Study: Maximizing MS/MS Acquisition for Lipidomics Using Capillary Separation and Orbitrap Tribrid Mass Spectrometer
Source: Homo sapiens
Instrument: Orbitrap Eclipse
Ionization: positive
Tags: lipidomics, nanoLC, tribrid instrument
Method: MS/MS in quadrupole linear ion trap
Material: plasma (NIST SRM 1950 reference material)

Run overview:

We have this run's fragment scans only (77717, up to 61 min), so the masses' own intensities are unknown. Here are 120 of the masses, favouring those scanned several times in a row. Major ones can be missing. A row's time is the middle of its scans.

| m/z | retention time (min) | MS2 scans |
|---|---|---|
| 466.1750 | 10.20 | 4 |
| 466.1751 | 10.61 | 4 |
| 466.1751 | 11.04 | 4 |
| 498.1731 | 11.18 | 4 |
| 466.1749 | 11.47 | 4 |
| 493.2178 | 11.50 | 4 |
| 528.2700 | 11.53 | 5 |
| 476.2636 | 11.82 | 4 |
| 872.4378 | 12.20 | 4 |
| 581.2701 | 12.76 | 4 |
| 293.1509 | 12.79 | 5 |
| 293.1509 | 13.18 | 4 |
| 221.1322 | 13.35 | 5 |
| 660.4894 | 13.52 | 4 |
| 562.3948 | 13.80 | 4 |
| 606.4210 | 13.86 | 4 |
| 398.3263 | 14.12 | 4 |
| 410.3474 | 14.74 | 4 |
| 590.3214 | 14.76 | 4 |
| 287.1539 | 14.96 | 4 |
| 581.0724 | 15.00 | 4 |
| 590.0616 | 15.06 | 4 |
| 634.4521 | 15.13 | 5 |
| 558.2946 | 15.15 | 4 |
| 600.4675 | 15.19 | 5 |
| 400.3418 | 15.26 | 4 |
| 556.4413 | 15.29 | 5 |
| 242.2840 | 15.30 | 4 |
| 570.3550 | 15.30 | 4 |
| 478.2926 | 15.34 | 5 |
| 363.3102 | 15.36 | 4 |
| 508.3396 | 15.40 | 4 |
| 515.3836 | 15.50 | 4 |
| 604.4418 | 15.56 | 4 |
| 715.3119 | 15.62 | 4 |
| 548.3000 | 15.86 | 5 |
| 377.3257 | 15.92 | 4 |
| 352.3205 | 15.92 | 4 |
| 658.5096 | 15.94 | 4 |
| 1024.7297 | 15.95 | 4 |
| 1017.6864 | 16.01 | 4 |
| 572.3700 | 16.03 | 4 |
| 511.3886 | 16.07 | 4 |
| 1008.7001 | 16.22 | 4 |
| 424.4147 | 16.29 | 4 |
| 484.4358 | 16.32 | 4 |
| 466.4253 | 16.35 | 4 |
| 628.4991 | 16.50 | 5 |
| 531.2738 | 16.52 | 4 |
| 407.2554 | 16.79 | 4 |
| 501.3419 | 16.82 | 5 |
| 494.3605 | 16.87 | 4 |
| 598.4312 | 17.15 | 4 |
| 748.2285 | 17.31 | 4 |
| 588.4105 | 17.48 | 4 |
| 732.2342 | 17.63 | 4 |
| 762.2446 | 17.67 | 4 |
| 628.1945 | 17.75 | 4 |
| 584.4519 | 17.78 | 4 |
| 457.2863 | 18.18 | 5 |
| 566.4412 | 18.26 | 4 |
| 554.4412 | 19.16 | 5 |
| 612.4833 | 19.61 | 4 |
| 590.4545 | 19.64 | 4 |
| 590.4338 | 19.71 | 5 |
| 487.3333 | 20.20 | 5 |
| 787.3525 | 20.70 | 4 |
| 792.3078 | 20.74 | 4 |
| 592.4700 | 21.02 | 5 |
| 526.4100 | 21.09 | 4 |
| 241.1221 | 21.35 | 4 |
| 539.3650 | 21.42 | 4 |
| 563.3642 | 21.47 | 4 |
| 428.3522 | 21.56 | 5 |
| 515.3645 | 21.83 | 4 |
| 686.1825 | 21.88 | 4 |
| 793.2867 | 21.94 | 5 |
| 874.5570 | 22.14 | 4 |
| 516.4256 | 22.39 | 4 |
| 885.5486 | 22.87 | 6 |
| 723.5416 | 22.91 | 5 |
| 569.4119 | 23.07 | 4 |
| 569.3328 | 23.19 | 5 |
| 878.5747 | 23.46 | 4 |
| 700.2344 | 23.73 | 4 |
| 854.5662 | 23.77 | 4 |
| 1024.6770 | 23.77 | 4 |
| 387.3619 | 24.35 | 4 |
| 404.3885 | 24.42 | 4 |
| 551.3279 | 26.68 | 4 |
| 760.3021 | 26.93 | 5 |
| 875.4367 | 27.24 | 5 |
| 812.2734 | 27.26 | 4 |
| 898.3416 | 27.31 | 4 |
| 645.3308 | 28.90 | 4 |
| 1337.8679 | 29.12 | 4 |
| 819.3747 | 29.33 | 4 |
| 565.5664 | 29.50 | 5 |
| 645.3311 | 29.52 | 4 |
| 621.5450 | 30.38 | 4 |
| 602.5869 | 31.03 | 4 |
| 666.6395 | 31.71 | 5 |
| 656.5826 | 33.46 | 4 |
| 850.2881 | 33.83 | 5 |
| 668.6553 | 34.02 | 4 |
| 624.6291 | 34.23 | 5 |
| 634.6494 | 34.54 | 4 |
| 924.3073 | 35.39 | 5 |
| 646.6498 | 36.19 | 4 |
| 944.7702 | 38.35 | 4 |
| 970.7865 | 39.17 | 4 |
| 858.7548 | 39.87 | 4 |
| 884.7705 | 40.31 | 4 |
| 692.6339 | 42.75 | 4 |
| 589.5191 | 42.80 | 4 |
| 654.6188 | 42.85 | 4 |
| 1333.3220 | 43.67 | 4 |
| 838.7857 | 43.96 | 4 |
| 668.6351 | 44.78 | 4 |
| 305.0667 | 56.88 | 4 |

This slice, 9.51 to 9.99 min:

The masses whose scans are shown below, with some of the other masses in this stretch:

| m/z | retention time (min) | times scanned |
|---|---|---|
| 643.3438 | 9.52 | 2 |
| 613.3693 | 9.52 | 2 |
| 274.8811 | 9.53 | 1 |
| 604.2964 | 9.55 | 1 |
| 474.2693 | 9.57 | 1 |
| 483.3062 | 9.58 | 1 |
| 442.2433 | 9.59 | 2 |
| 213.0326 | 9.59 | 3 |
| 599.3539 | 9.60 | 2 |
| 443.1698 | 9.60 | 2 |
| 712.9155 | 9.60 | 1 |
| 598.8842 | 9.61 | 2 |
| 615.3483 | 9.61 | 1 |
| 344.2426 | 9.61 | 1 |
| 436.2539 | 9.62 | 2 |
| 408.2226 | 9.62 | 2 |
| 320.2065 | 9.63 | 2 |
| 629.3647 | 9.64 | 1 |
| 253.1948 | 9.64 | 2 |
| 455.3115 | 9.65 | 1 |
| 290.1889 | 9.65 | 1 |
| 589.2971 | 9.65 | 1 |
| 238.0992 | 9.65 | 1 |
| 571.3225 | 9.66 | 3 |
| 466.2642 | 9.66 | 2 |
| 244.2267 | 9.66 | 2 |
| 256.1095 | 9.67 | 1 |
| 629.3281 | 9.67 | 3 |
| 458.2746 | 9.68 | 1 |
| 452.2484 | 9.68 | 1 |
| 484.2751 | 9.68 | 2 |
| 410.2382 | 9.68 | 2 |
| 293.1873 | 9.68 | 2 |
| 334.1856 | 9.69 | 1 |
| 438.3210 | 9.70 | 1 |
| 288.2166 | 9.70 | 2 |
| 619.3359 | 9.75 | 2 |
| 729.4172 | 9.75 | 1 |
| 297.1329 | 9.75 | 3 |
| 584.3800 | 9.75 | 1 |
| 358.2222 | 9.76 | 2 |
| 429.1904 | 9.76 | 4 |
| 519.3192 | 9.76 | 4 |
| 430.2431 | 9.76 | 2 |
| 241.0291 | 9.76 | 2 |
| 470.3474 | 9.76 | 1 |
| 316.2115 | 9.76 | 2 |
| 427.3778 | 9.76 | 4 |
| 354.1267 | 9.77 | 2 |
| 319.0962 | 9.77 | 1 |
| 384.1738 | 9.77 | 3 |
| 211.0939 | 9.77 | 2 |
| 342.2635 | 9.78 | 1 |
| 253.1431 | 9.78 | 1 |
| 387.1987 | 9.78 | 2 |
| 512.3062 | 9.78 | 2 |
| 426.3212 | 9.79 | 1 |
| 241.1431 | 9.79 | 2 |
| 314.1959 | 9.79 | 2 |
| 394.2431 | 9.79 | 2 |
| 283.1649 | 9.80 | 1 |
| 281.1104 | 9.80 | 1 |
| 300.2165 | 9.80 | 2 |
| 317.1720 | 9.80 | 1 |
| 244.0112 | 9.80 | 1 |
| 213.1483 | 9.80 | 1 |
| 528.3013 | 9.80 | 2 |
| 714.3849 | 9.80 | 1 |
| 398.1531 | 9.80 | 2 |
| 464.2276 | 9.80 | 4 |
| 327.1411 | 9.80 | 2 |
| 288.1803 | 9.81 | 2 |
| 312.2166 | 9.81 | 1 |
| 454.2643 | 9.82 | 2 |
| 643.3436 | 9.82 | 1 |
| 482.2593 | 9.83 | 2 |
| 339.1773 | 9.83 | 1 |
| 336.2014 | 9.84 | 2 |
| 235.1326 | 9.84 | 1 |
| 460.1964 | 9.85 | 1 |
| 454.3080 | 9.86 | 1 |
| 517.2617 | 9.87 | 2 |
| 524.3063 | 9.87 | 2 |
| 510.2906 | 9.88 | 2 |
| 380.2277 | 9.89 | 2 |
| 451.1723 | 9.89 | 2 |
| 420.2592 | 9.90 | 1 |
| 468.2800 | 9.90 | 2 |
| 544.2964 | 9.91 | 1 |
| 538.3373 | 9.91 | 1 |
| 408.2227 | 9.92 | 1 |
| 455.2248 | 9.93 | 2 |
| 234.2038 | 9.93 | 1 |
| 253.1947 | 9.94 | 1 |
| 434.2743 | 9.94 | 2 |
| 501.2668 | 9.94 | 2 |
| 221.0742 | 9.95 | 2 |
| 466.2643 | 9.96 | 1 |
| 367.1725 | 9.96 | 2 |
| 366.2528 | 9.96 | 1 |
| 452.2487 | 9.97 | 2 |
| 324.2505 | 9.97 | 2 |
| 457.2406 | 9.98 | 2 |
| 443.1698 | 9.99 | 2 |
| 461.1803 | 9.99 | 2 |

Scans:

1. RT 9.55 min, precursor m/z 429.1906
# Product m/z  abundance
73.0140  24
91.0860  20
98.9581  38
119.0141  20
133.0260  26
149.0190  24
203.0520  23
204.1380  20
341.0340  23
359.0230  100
Unknown.

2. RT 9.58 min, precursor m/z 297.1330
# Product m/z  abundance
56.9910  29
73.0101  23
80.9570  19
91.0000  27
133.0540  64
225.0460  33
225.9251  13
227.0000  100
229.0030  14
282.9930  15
No confident match or formula.

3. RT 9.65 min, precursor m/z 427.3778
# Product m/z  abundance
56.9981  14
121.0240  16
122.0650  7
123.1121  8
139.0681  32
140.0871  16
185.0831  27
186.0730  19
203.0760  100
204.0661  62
The ion is C26H51O4+. A better scan would help confirm this. Much of the strong signal is not assigned to this ion.

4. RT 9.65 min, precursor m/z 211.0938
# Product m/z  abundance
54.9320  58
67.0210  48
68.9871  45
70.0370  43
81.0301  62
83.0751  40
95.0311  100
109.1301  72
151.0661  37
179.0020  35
The ion is C9H16NaO4+. A better scan would help confirm this. Much of the strong signal is not assigned to this ion.

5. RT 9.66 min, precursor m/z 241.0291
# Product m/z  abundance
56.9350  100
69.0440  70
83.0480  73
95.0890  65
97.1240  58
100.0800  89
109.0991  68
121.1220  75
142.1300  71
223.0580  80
No annotation.

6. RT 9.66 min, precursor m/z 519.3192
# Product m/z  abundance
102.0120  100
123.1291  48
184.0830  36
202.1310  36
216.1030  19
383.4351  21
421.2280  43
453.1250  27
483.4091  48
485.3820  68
Not annotated.

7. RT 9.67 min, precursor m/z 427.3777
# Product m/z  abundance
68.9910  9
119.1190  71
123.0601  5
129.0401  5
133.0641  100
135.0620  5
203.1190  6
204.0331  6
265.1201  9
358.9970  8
C26H51O4+; most likely C26H50O4 as [M+H]+. No structure assigned. Class: Fatty Acyls. A better scan would help confirm this.
Chance of each structure for C26H50O4 [M+H]+: 0.17 bis (2ethylhexyl) sebacate, CCCCC(CC)COC(=O)CCCCCCCCC(=O)OCC(CC)CCCC; 0.10 Dioctyl sebacate, CCCCCCCCOC(=O)CCCCCCCCC(=O)OCCCCCCCC; 0.03 bis(6-methylheptyl) decanedioate, CC(C)CCCCCOC(=O)CCCCCCCCC(=O)OCCCCCC(C)C; 0.70 not listed
Peaks: 133.0641: C9H9O+

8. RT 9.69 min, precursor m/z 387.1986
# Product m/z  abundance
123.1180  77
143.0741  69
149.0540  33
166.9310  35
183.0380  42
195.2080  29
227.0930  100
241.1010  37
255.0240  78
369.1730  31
Unassigned.

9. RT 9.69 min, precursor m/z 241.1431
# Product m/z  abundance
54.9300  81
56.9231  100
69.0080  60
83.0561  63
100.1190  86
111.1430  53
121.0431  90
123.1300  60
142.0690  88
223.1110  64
Unassigned.

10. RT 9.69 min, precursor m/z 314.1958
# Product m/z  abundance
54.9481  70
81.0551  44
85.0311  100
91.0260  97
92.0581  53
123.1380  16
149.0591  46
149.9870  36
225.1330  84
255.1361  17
Not annotated.

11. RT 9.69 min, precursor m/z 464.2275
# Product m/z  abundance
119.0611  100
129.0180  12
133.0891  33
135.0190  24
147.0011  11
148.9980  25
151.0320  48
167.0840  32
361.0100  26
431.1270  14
The ion is C24H34NO8+. A better scan would help confirm this. Much of the strong signal is not assigned to this ion.

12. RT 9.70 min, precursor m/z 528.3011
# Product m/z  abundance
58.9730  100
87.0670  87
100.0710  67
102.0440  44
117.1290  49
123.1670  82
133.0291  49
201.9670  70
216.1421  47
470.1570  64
Unassigned.

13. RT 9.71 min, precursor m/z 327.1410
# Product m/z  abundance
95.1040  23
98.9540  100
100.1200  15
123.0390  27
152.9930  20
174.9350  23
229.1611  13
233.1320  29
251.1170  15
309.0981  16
No confident match or formula.

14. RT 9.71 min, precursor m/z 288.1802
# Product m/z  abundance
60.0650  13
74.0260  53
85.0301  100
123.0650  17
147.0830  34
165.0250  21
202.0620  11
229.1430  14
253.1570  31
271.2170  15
The ion is C14H26NO5+. A better scan would help confirm this. Much of the strong signal is not assigned to this ion.

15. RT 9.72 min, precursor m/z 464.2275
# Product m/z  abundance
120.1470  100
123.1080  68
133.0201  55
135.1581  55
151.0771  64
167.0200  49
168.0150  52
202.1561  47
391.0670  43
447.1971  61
The ion is C24H34NO8+. A better scan would help confirm this. Much of the strong signal is not assigned to this ion.

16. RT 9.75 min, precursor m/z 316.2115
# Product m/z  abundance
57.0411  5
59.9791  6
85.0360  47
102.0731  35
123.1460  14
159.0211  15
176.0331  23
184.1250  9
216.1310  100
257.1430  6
The ion is C16H30NO5+. A better scan would help confirm this. Much of the strong signal is not assigned to this ion.

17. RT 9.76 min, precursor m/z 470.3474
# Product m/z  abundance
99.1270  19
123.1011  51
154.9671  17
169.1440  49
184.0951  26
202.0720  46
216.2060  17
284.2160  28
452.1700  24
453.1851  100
Unassigned.

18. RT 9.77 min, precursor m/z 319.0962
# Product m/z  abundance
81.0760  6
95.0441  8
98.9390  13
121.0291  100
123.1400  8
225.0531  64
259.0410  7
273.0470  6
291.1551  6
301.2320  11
Best ion formula, uncertain: C20H15O4+.
Peaks: 121.0291: C7H5O2+; 225.0531: C14H9O3+ loss of C6H6O

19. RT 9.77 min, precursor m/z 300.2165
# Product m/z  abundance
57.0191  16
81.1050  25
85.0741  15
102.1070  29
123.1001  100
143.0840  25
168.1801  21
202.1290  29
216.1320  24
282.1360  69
Best ion formula, uncertain: C16H30NO4+. A better scan would help confirm this. Much of the strong signal is not assigned to this ion.

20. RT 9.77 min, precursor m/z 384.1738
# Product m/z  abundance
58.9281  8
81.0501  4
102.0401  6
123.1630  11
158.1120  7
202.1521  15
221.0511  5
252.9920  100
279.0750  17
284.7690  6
The ion is C21H26N3O2S+. A better scan would help confirm this. Much of the strong signal is not assigned to this ion.

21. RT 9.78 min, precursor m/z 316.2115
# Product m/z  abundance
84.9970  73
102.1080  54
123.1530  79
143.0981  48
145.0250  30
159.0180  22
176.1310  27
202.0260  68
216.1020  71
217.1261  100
The ion is C16H30NO5+. A better scan would help confirm this. Much of the strong signal is not assigned to this ion.

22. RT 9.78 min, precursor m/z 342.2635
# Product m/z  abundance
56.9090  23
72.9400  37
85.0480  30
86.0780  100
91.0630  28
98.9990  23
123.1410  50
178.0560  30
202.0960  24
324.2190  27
The ion is C19H36NO4+. A better scan would help confirm this. Much of the strong signal is not assigned to this ion.

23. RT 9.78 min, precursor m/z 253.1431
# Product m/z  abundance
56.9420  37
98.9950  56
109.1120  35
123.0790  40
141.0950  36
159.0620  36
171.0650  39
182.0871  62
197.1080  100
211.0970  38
No annotation.

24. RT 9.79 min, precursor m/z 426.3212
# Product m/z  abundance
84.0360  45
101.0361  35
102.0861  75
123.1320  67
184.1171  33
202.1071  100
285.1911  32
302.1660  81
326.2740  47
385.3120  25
Best ion formula, uncertain: C24H44NO5+. Much of the strong signal is not assigned to this ion.

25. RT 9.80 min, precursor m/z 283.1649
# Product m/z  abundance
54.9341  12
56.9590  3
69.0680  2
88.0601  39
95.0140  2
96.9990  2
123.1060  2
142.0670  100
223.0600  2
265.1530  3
Best ion formula, uncertain: C14H23N2O4+. A better scan would help confirm this. Much of the strong signal is not assigned to this ion.

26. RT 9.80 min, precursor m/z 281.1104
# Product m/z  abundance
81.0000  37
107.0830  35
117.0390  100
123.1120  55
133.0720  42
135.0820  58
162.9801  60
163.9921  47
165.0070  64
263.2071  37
No confident match or formula.

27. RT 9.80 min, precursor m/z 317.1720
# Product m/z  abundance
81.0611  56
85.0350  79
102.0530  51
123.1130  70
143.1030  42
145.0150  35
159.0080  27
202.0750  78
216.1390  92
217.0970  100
Best ion formula, uncertain: C17H26NaO4+. This ion alone may not settle the call.

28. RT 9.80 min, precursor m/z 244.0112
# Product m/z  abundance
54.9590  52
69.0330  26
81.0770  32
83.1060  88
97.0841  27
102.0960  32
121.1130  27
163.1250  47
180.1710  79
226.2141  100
No confident match or formula.

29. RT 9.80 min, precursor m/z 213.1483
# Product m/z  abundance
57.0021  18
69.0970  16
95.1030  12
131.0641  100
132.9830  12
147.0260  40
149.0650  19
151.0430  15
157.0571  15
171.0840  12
Unassigned.

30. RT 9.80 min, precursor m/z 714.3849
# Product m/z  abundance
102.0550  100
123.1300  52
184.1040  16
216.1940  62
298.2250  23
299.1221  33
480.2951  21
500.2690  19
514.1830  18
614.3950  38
No confident match or formula.

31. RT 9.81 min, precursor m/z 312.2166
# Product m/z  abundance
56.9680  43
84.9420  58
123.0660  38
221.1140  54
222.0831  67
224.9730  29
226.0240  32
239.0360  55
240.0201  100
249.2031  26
Best ion formula, uncertain: C17H30NO4+. A better scan would help confirm this. Much of the strong signal is not assigned to this ion.

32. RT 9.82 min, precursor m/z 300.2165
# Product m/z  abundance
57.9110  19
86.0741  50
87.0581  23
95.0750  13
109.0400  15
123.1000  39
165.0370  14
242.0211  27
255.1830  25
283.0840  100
Best ion formula, uncertain: C16H30NO4+. A better scan would help confirm this. Much of the strong signal is not assigned to this ion.

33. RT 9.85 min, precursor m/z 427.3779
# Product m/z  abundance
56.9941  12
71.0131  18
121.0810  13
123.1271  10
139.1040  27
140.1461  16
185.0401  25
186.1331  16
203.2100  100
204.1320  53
The ion is C26H51O4+. A better scan would help confirm this. Much of the strong signal is not assigned to this ion.

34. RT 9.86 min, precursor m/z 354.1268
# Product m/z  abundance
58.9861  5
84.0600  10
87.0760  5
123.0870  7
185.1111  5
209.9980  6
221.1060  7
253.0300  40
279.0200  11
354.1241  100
Candidate ion formulas, none certain: C19H20N3O2S+, score 0.17.

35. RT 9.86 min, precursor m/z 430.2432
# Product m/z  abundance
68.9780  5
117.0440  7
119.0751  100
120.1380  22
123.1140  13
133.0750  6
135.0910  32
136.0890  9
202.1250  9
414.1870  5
Unknown.

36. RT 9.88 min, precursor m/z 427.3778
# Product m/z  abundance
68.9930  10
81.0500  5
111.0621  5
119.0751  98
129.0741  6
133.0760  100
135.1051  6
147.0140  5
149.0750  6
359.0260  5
The ion is C26H51O4+. A better scan would help confirm this. Much of the strong signal is not assigned to this ion.

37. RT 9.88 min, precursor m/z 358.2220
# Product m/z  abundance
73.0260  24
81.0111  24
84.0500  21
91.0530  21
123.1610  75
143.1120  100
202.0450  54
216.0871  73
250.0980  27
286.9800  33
Unknown.

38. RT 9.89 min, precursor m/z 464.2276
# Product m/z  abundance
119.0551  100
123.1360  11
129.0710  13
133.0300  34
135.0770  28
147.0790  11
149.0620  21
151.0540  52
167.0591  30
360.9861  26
The ion is C24H34NO8+. A better scan would help confirm this.

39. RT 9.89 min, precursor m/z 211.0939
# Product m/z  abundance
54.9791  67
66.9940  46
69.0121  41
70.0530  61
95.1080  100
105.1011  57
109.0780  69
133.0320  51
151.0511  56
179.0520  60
The ion is C9H16NaO4+. A better scan would help confirm this. Much of the strong signal is not assigned to this ion.

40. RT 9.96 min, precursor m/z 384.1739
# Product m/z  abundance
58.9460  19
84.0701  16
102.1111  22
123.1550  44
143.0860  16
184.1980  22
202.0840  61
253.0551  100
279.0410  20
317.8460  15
Best ion formula, uncertain: C21H26N3O2S+. Much of the strong signal is not assigned to this ion.

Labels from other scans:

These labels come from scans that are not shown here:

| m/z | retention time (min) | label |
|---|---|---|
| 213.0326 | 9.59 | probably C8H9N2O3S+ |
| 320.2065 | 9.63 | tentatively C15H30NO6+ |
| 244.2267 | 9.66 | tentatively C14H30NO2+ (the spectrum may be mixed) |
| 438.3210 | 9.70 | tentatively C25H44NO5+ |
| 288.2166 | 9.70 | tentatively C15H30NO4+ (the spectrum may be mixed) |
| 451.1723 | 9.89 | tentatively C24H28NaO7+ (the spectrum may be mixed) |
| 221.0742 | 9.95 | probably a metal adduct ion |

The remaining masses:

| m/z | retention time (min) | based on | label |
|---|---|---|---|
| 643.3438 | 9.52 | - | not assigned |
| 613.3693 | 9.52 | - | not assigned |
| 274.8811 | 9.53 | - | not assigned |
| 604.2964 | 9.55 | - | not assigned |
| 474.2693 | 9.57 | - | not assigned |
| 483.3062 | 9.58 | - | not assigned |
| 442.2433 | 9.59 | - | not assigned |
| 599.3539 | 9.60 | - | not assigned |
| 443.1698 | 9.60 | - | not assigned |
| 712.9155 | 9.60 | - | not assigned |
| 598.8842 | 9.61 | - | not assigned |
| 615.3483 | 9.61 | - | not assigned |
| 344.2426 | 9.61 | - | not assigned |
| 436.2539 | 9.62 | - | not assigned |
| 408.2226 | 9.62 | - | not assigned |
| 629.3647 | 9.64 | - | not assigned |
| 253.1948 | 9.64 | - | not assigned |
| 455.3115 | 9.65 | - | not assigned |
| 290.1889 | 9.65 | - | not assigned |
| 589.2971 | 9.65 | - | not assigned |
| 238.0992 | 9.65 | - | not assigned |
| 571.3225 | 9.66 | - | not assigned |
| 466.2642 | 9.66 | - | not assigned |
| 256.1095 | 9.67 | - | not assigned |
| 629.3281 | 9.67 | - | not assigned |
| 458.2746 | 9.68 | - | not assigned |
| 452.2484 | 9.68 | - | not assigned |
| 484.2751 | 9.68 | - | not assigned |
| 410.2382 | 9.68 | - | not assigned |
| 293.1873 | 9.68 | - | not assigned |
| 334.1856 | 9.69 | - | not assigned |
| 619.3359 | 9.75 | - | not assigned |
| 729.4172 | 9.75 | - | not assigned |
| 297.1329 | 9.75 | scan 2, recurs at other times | not assigned (perhaps background, or a peak's tail) |
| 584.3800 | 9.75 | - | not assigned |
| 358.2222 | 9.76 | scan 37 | not assigned |
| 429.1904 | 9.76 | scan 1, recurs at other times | not assigned (perhaps background, or a peak's tail) |
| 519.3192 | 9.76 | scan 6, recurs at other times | not assigned (perhaps background, or a peak's tail) |
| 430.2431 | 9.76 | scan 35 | not assigned |
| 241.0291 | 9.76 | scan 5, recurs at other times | not assigned (perhaps background, or a peak's tail) |
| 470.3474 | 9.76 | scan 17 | not assigned |
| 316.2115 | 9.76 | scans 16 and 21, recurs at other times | probably C16H30NO5+ (the spectrum may be mixed) (perhaps background, or a peak's tail) |
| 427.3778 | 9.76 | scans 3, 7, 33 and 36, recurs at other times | probably C26H50O4 [M+H]+ (perhaps background, or a peak's tail) |
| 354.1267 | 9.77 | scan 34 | not assigned |
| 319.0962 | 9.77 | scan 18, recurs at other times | tentatively C20H15O4+ (perhaps background, or a peak's tail) |
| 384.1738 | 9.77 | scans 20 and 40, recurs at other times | probably C21H26N3O2S+ (the spectrum may be mixed) (perhaps background, or a peak's tail) |
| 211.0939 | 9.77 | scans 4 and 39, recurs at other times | probably C9H16NaO4+ (the spectrum may be mixed) (perhaps background, or a peak's tail) |
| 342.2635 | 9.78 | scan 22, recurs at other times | probably C19H36NO4+ (the spectrum may be mixed) (perhaps background, or a peak's tail) |
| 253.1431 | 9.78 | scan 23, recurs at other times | not assigned (perhaps background, or a peak's tail) |
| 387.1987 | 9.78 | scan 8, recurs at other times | not assigned (perhaps background, or a peak's tail) |
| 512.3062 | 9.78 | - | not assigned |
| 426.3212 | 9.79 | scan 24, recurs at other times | tentatively C24H44NO5+ (the spectrum may be mixed) (perhaps background, or a peak's tail) |
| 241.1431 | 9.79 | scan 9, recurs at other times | not assigned (perhaps background, or a peak's tail) |
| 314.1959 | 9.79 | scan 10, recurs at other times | not assigned (perhaps background, or a peak's tail) |
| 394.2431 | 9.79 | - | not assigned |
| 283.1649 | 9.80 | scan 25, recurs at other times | tentatively C14H23N2O4+ (the spectrum may be mixed) (perhaps background, or a peak's tail) |
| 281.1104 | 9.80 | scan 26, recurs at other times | not assigned (perhaps background, or a peak's tail) |
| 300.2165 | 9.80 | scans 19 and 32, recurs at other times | tentatively C16H30NO4+ (the spectrum may be mixed) (perhaps background, or a peak's tail) |
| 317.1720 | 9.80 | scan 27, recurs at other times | tentatively C17H26NaO4+ (perhaps background, or a peak's tail) |
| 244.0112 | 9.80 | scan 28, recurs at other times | not assigned (perhaps background, or a peak's tail) |
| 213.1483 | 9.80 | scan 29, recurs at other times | not assigned (perhaps background, or a peak's tail) |
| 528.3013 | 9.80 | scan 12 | not assigned |
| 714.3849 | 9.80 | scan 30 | not assigned |
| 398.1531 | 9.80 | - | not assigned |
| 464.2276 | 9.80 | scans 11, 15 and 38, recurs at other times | probably C24H34NO8+ (the spectrum may be mixed) (perhaps background, or a peak's tail) |
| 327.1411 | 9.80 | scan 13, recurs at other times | not assigned (perhaps background, or a peak's tail) |
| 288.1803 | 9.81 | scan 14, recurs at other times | probably C14H26NO5+ (the spectrum may be mixed) (perhaps background, or a peak's tail) |
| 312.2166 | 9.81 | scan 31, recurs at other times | tentatively C17H30NO4+ (the spectrum may be mixed) (perhaps background, or a peak's tail) |
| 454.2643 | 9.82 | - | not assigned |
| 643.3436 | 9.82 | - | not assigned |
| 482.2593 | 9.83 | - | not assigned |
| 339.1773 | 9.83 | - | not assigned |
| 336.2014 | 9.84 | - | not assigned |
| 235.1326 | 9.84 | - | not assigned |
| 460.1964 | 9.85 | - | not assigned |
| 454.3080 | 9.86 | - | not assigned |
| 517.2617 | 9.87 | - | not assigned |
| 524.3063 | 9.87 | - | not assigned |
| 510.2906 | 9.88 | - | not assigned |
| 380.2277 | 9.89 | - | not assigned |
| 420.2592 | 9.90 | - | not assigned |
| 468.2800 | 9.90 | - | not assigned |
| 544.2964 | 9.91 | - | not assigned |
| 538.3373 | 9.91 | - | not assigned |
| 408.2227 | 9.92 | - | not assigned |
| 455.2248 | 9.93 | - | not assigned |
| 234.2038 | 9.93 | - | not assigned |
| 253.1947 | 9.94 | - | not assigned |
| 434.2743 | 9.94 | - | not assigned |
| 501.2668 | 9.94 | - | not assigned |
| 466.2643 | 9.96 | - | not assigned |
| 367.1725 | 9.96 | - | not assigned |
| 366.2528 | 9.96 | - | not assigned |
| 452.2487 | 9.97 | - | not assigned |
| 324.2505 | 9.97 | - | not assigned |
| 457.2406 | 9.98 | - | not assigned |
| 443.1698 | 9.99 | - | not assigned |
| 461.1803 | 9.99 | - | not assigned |